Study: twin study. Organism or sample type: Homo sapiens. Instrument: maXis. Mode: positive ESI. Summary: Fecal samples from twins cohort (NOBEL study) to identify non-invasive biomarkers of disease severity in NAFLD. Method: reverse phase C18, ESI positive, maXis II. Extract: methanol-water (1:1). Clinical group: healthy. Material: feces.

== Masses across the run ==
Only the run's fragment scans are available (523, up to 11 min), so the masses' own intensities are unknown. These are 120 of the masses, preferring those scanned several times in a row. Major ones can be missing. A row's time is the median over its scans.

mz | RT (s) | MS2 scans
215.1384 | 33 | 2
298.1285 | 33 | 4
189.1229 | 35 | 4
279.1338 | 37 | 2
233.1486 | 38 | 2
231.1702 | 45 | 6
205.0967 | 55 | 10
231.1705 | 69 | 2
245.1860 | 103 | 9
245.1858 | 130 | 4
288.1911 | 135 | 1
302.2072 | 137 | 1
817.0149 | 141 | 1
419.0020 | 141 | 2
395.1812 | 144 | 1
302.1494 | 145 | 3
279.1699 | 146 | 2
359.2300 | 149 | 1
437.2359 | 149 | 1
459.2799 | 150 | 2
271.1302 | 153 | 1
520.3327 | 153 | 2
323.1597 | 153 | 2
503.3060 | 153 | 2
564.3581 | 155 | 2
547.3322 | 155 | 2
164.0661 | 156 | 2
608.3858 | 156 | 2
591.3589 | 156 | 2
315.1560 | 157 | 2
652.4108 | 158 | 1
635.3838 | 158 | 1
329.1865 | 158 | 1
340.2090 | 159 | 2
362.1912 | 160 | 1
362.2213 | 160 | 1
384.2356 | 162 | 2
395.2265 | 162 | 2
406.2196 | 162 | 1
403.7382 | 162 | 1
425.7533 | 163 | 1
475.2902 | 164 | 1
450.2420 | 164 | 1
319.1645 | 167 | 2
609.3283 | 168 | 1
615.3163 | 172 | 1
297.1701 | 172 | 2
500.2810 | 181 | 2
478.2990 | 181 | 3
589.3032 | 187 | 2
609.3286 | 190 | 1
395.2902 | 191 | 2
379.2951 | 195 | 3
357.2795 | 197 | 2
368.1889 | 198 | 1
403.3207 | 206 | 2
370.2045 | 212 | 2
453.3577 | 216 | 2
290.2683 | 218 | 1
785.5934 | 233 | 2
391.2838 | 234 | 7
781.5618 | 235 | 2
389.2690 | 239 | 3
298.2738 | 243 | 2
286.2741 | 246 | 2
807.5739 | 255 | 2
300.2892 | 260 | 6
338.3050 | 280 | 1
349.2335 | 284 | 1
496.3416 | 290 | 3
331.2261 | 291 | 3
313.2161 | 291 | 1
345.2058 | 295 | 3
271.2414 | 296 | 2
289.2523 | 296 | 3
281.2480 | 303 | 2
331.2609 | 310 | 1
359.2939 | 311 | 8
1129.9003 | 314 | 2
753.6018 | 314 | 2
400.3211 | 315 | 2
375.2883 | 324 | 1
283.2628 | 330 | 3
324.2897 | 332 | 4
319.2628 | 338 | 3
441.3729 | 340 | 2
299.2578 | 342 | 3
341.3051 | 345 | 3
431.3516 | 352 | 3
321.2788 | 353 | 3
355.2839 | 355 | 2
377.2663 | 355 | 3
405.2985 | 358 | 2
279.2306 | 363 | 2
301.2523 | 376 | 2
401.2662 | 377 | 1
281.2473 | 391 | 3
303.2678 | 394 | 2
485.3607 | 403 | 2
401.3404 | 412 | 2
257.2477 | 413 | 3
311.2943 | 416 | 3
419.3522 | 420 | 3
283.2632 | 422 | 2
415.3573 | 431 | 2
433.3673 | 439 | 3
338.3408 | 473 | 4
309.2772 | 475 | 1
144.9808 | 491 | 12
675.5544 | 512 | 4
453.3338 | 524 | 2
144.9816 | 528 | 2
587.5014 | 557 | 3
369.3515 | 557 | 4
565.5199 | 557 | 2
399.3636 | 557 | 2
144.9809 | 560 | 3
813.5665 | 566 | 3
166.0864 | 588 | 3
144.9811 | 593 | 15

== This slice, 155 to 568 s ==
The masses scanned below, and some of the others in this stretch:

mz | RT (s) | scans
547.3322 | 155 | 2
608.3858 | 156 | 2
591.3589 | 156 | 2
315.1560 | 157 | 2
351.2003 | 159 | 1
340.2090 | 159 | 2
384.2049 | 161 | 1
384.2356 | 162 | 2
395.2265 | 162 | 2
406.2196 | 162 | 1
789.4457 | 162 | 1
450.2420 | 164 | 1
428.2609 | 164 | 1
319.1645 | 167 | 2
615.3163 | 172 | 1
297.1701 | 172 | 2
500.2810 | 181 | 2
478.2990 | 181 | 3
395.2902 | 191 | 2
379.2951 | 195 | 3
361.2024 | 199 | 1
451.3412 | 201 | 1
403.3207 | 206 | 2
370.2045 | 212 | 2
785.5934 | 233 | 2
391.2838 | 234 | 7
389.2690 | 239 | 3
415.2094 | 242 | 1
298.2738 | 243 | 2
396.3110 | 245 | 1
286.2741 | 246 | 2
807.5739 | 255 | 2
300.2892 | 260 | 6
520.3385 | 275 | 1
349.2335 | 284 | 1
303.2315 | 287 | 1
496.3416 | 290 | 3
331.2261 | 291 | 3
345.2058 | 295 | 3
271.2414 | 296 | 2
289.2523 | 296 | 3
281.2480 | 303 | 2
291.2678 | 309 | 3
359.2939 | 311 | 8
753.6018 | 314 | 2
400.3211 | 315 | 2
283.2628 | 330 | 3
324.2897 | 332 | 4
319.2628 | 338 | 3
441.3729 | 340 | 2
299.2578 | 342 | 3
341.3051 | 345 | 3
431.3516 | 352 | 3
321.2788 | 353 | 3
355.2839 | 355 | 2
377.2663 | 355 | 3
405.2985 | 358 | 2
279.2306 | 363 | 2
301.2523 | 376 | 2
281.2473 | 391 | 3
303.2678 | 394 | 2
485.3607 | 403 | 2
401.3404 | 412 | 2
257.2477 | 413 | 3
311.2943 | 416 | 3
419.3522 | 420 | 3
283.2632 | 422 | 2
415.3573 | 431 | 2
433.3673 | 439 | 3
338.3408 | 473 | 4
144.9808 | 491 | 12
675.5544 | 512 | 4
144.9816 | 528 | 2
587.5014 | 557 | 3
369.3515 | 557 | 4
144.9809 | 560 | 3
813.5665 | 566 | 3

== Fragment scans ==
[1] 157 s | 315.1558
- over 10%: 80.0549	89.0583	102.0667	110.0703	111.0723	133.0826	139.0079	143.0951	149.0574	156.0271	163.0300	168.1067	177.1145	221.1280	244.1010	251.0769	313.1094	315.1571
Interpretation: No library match. No confident formula. Low-mass fragments fit 110.0703 C5H8N3+.

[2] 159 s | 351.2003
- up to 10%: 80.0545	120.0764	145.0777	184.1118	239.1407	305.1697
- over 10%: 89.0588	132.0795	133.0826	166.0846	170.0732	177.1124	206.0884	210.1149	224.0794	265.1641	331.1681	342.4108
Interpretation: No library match. No confident formula. Low-mass fragments fit 89.0588 C4H9O2+. Often a marker: 89.0588 (polyethylene glycol unit); isomers are possible.

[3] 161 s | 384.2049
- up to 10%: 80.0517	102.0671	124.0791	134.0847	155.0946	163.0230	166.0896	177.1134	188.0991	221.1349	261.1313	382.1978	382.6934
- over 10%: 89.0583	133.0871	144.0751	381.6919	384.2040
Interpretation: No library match. No confident formula. Low-mass fragments fit 89.0583 C4H9O2+. Often a marker: 89.0583 (polyethylene glycol unit); isomers are possible.

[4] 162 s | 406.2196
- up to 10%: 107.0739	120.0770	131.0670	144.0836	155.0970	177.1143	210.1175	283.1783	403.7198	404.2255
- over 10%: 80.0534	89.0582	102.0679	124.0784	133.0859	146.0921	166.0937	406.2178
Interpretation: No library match. No confident formula. Low-mass fragments fit 133.0859 C6H13O3+. Often a marker: 133.0859 (polyethylene glycol unit); isomers are possible.

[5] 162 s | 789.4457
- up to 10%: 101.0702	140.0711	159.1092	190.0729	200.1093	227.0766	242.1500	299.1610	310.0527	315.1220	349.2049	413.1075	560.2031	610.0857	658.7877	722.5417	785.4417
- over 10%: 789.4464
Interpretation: Tentative composition C34H70NaO18+. This ion alone may not settle the call.

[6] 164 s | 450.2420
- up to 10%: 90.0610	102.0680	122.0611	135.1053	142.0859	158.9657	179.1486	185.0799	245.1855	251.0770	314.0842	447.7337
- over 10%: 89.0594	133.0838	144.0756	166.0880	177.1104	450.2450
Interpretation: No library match. No confident formula. Low-mass fragments fit 144.0756 C5H10N3O2+, 89.0594 C4H9O2+. Often a marker: 89.0594 (polyethylene glycol unit); isomers are possible.

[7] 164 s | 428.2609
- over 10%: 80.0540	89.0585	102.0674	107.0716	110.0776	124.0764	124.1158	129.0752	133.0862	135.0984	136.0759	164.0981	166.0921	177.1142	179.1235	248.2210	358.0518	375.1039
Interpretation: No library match. No confident formula. Low-mass fragments fit 136.0759 C8H10NO+, 133.0862 C6H13O3+, 89.0585 C4H9O2+. Often a marker: 136.0759 (tyrosine immonium), 133.0862 (polyethylene glycol unit), 89.0585 (polyethylene glycol unit); isomers are possible.

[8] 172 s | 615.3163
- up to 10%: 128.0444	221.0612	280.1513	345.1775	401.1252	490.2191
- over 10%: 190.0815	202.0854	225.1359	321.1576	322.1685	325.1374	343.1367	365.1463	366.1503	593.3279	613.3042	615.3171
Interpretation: Likely formula C33H44N4O6 ([M+Na]+, ion C33H44N4NaO6+). This ion alone may not settle the call.
Peak assignments: 128.0444 C4H6N3O2+; 190.0815 C6H12N3O4+; 202.0854 C12H12NO2+; 225.1359 C13H18N2Na+; 280.1513 C13H23NNaO4+; 615.3171 C33H44N4NaO6+ precursor

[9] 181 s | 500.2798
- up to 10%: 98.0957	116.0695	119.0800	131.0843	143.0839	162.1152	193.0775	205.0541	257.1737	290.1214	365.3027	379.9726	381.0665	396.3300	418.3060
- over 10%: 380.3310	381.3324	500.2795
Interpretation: Tentative composition C27H43NNaO4S+. This ion alone may not settle the call.

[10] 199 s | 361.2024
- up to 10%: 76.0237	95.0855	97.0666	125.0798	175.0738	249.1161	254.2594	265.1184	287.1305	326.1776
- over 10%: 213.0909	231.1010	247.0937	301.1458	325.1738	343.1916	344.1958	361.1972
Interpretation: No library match. No confident formula. Neutral losses: H2O to 343.1916. Low-mass fragments fit 95.0855 C7H11+.

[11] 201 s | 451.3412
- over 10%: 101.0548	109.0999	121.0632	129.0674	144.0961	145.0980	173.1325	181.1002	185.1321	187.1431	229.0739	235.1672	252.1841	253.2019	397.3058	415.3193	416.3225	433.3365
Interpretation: Tentative composition C27H47O5+.

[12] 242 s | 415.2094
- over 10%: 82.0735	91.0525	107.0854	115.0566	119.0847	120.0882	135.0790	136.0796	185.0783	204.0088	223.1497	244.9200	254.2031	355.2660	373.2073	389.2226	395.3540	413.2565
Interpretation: Likely formula C22H32O6 ([M+Na]+, ion C22H32NaO6+).

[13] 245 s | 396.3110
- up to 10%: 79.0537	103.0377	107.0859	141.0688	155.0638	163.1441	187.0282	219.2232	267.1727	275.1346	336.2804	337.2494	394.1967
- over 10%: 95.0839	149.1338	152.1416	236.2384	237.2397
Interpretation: Tentative composition C23H42NO4+. This scan alone may not settle the call.

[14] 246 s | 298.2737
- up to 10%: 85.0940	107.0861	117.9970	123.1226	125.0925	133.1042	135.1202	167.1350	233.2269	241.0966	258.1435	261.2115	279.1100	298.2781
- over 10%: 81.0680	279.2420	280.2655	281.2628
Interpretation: The ion is C18H36NO2+.

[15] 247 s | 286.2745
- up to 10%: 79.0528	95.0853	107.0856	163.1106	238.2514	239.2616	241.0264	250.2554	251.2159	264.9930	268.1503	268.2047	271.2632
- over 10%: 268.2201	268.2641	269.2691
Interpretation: The ion is C17H36NO2+. This scan alone may not settle the call.
Structure candidates for C17H35NO2 [M+H]+, most likely first: 12-hydroxyheptadecanamide, CCCCCC(O)CCCCCCCCCCC(N)=O (5%); 12-hydroxy-N-methylhexadecanamide, CCCCC(O)CCCCCCCCCCC(=O)NC (3%); other (92%)
Peak assignments: 95.0853 C7H11+; 238.2514 C16H32N+ (CH4O2 lost); 268.2641 C17H34NO+ (H2O lost)

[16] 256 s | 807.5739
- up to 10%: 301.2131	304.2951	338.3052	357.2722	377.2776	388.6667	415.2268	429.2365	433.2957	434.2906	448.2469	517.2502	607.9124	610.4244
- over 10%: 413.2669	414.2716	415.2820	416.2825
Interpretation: The ion is C48H80NaO8+.
Peak assignments: 433.2957 C26H41O5+

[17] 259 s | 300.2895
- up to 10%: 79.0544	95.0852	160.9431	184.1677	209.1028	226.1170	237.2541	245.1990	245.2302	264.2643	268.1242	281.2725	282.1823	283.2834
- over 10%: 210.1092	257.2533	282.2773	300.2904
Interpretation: The ion is C18H38NO2+.
Peak assignments: 79.0544 C6H7+; 95.0852 C7H11+; 184.1677 C11H22NO+; 282.2773 C18H36NO+ (H2O lost); 300.2904 C18H38NO2+ precursor

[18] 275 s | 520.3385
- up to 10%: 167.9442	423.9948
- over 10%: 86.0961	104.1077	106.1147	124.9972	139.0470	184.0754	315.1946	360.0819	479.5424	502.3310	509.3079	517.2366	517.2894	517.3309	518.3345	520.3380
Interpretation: A weak lead: LPC 18:2, C26H50NO7P, [M+H]+.

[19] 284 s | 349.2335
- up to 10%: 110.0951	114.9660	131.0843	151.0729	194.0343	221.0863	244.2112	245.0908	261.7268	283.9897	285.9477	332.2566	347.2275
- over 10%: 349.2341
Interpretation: The ion is C19H34NaO4+. This ion alone may not settle the call.

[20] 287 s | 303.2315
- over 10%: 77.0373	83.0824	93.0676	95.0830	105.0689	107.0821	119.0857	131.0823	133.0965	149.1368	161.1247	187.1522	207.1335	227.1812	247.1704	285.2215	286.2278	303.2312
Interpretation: The ion is C20H31O2+. Much of the strong signal is not assigned to this ion.

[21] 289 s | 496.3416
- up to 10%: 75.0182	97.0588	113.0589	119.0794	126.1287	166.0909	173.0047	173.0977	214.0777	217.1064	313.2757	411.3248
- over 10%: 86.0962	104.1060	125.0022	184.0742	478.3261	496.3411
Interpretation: [M+H]+ of LPC 16:0, C24H50NO7P (rule-based lipid annotation).
Peak assignments: 86.0962 C5H12N+; 104.1060 C5H14NO+; 478.3261 C24H49NO6P+ (H2O lost); 496.3411 C24H51NO7P+ precursor

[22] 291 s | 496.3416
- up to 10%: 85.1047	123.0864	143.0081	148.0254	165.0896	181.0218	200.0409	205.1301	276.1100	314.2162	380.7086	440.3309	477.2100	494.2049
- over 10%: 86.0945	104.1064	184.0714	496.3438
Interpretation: Lipid: LPC 16:0 (C24H50NO7P, [M+H]+).
Peak assignments: 104.1064 C5H14NO+; 165.0896 C10H13O2+; 496.3438 C24H51NO7P+ precursor

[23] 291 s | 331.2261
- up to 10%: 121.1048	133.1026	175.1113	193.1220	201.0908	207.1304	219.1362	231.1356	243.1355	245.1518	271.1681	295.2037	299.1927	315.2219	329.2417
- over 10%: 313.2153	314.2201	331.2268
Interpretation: C21H30O3, [M+H]+: CCCCCc1cc(O)c2c(c1)OC(C)(C)C1CCC(CO)=CC21 or an isomer (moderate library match).
Peak assignments: 193.1220 C12H17O2+; 201.0908 C13H13O2+; 271.1681 C18H23O2+ (C3H8O lost); 295.2037 C21H27O+ (2 H2O lost); 313.2153 C21H29O2+ (H2O lost); 331.2268 C21H31O3+ precursor

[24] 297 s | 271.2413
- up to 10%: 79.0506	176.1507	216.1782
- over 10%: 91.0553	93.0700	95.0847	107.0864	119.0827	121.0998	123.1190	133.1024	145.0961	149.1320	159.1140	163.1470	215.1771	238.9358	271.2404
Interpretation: The ion is C20H31+.

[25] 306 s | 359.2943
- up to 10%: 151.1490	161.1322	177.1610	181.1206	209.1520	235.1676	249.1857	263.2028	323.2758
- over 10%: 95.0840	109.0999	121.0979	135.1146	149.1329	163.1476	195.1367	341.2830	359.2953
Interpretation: The ion is C24H39O2+.
Peak assignments: 109.0999 C8H13+; 149.1329 C11H17+; 161.1322 C12H17+; 163.1476 C12H19+; 181.1206 C11H17O2+; 195.1367 C12H19O2+; 209.1520 C13H21O2+; 235.1676 C15H23O2+; 341.2830 C24H37O+ (H2O lost); 359.2953 C24H39O2+ precursor

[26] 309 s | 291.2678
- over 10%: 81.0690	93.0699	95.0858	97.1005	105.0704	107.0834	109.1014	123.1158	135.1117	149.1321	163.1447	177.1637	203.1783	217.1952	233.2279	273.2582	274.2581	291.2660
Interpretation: The ion is C20H35O+.
Peak assignments: 81.0690 C6H9+; 93.0699 C7H9+; 95.0858 C7H11+; 97.1005 C7H13+; 105.0704 C8H9+; 109.1014 C8H13+; 123.1158 C9H15+; 149.1321 C11H17+; 177.1637 C13H21+; 203.1783 C15H23+ (C5H12O lost); 217.1952 C16H25+ (C4H10O lost); 273.2582 C20H33+ (H2O lost); 291.2660 C20H35O+ precursor

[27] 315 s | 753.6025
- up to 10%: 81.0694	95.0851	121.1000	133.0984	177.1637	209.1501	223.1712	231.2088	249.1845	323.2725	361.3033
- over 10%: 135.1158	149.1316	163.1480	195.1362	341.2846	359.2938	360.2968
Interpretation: The ion is C48H81O6+.
Peak assignments: 95.0851 C7H11+; 121.1000 C9H13+; 135.1158 C10H15+; 149.1316 C11H17+; 163.1480 C12H19+; 177.1637 C13H21+; 195.1362 C12H19O2+; 231.2088 C17H27+; 249.1845 C16H25O2+; 323.2725 C24H35+; 341.2846 C24H37O+; 359.2938 C24H39O2+

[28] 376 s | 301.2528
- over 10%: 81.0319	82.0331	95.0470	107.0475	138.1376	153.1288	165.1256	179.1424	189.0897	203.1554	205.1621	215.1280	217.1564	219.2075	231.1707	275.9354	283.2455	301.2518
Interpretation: Tentative composition C21H33O+. This scan alone may not settle the call. Much of the strong signal is not assigned to this ion.

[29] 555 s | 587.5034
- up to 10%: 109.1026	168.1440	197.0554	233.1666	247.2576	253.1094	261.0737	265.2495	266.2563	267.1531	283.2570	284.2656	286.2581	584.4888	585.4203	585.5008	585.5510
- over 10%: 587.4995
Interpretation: The ion is C36H68NaO4+. This ion alone may not settle the call.

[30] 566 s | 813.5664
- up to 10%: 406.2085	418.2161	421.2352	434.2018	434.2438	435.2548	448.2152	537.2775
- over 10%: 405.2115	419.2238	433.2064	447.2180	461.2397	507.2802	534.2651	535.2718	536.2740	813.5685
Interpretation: [M+H]+ of C53H72N4O3; a weak lead is C=CC1=C(C)C2=NC1=CC1=NC(=CC3=C(C)C4=C(O)CC(=C5NC(=C2)C(C)C5CCC(=O)OCC=C(C)CCCC(C)CCCC(C)CCCC(C)C)C4=N3)C(CC)=C1C or something close to it.
Peak assignments: 406.2085 C24H28N3O3+; 418.2161 C30H28NO+; 419.2238 C28H27N4+; 421.2352 C28H29N4+; 435.2548 C29H31N4+; 447.2180 C29H27N4O+; 535.2718 C33H35N4O3+; 813.5685 C53H73N4O3+ precursor

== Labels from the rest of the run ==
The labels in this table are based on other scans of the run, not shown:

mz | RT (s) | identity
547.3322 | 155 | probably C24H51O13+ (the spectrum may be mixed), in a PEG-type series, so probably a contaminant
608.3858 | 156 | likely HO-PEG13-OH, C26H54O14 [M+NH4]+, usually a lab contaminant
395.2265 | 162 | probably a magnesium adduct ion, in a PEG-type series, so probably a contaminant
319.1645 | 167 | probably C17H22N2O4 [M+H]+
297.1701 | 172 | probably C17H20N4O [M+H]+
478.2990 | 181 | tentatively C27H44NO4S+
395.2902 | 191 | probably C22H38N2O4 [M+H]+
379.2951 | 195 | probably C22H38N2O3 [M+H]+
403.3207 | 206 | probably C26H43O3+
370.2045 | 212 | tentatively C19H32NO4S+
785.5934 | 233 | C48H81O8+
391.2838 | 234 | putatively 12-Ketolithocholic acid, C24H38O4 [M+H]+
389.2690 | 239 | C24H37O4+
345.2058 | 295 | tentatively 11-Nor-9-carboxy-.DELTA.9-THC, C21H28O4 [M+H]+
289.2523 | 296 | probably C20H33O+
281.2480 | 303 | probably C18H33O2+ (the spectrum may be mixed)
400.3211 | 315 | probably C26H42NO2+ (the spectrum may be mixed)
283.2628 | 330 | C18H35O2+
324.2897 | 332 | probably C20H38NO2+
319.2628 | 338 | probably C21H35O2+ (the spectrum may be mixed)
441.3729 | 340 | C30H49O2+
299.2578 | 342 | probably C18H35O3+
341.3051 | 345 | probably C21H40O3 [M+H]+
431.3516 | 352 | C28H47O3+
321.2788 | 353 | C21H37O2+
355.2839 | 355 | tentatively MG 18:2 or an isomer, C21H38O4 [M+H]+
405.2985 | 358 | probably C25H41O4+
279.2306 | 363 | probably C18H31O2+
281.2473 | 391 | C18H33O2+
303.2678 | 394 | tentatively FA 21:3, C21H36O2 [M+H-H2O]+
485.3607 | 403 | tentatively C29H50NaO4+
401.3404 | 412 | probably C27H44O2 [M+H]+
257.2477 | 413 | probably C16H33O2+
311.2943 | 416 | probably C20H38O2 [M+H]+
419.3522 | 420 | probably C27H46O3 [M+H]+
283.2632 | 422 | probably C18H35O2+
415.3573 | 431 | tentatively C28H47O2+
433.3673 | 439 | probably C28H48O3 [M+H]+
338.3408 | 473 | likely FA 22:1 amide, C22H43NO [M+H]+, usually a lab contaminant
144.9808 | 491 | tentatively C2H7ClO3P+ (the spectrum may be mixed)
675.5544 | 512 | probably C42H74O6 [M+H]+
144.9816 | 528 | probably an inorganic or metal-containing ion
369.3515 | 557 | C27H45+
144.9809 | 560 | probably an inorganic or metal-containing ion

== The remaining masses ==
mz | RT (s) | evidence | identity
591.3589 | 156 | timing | probably [M+H]+ of the molecule that gives 608.3858 (likely HO-PEG13-OH), usually a lab contaminant
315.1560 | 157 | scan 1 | unknown
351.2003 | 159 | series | likely a PEG-type polymer or detergent, in a series with steps of C2H4O
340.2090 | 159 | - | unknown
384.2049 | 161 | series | likely a PEG-type polymer or detergent, in a series with steps of C2H4O
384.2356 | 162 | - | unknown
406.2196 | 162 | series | likely a PEG-type polymer or detergent, in a series with steps of C2H4O
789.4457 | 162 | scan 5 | tentatively C34H70NaO18+
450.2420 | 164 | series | likely a PEG-type polymer or detergent, in a series with steps of C2H4O
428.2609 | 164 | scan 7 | unknown
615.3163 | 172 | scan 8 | probably C33H44N4O6 [M+Na]+
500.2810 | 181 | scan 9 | tentatively C27H43NNaO4S+
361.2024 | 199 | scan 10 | unknown
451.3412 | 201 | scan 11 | tentatively C27H47O5+
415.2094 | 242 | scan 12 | probably C22H32O6 [M+Na]+
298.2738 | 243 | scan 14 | probably C18H36NO2+
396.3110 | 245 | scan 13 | tentatively C23H42NO4+
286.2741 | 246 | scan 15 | probably C17H36NO2+
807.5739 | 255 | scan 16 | C48H80NaO8+
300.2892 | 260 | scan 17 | C18H38NO2+
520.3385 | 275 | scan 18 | tentatively LPC 18:2, C26H50NO7P [M+H]+
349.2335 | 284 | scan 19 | probably C19H34NaO4+
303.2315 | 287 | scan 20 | probably C20H31O2+ (the spectrum may be mixed)
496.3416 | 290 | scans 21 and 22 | LPC 16:0, C24H50NO7P [M+H]+
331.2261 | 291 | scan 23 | tentatively CCCCCc1cc(O)c2c(c1)OC(C)(C)C1CCC(CO)=CC21 or an isomer, C21H30O3 [M+H]+
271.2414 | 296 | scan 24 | probably C20H31+
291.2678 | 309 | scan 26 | C20H35O+
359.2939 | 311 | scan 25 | C24H39O2+
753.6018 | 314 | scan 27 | C48H81O6+
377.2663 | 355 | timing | probably [M+Na]+ of the molecule that gives 355.2839 (tentatively MG 18:2 or an isomer)
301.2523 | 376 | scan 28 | tentatively C21H33O+ (the spectrum may be mixed)
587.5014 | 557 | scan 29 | probably C36H68NaO4+
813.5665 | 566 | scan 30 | tentatively C=CC1=C(C)C2=NC1=CC1=NC(=CC3=C(C)C4=C(O)CC(=C5NC(=C2)C(C)C5CCC(=O)OCC=C(C)CCCC(C)CCCC(C)CCCC(C)C)C4=N3)C(CC)=C1C or an isomer, C53H72N4O3 [M+H]+

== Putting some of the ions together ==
- At 156 s, 2 masses probably come from one molecule, likely HO-PEG13-OH (C26H54O14), usually a lab contaminant: 608.3858 [M+NH4]+ and 591.3589 [M+H]+.
- At 355 s, 2 masses probably come from one molecule, tentatively MG 18:2 or an isomer (C21H38O4): 355.2839 [M+H]+ and 377.2663 [M+Na]+.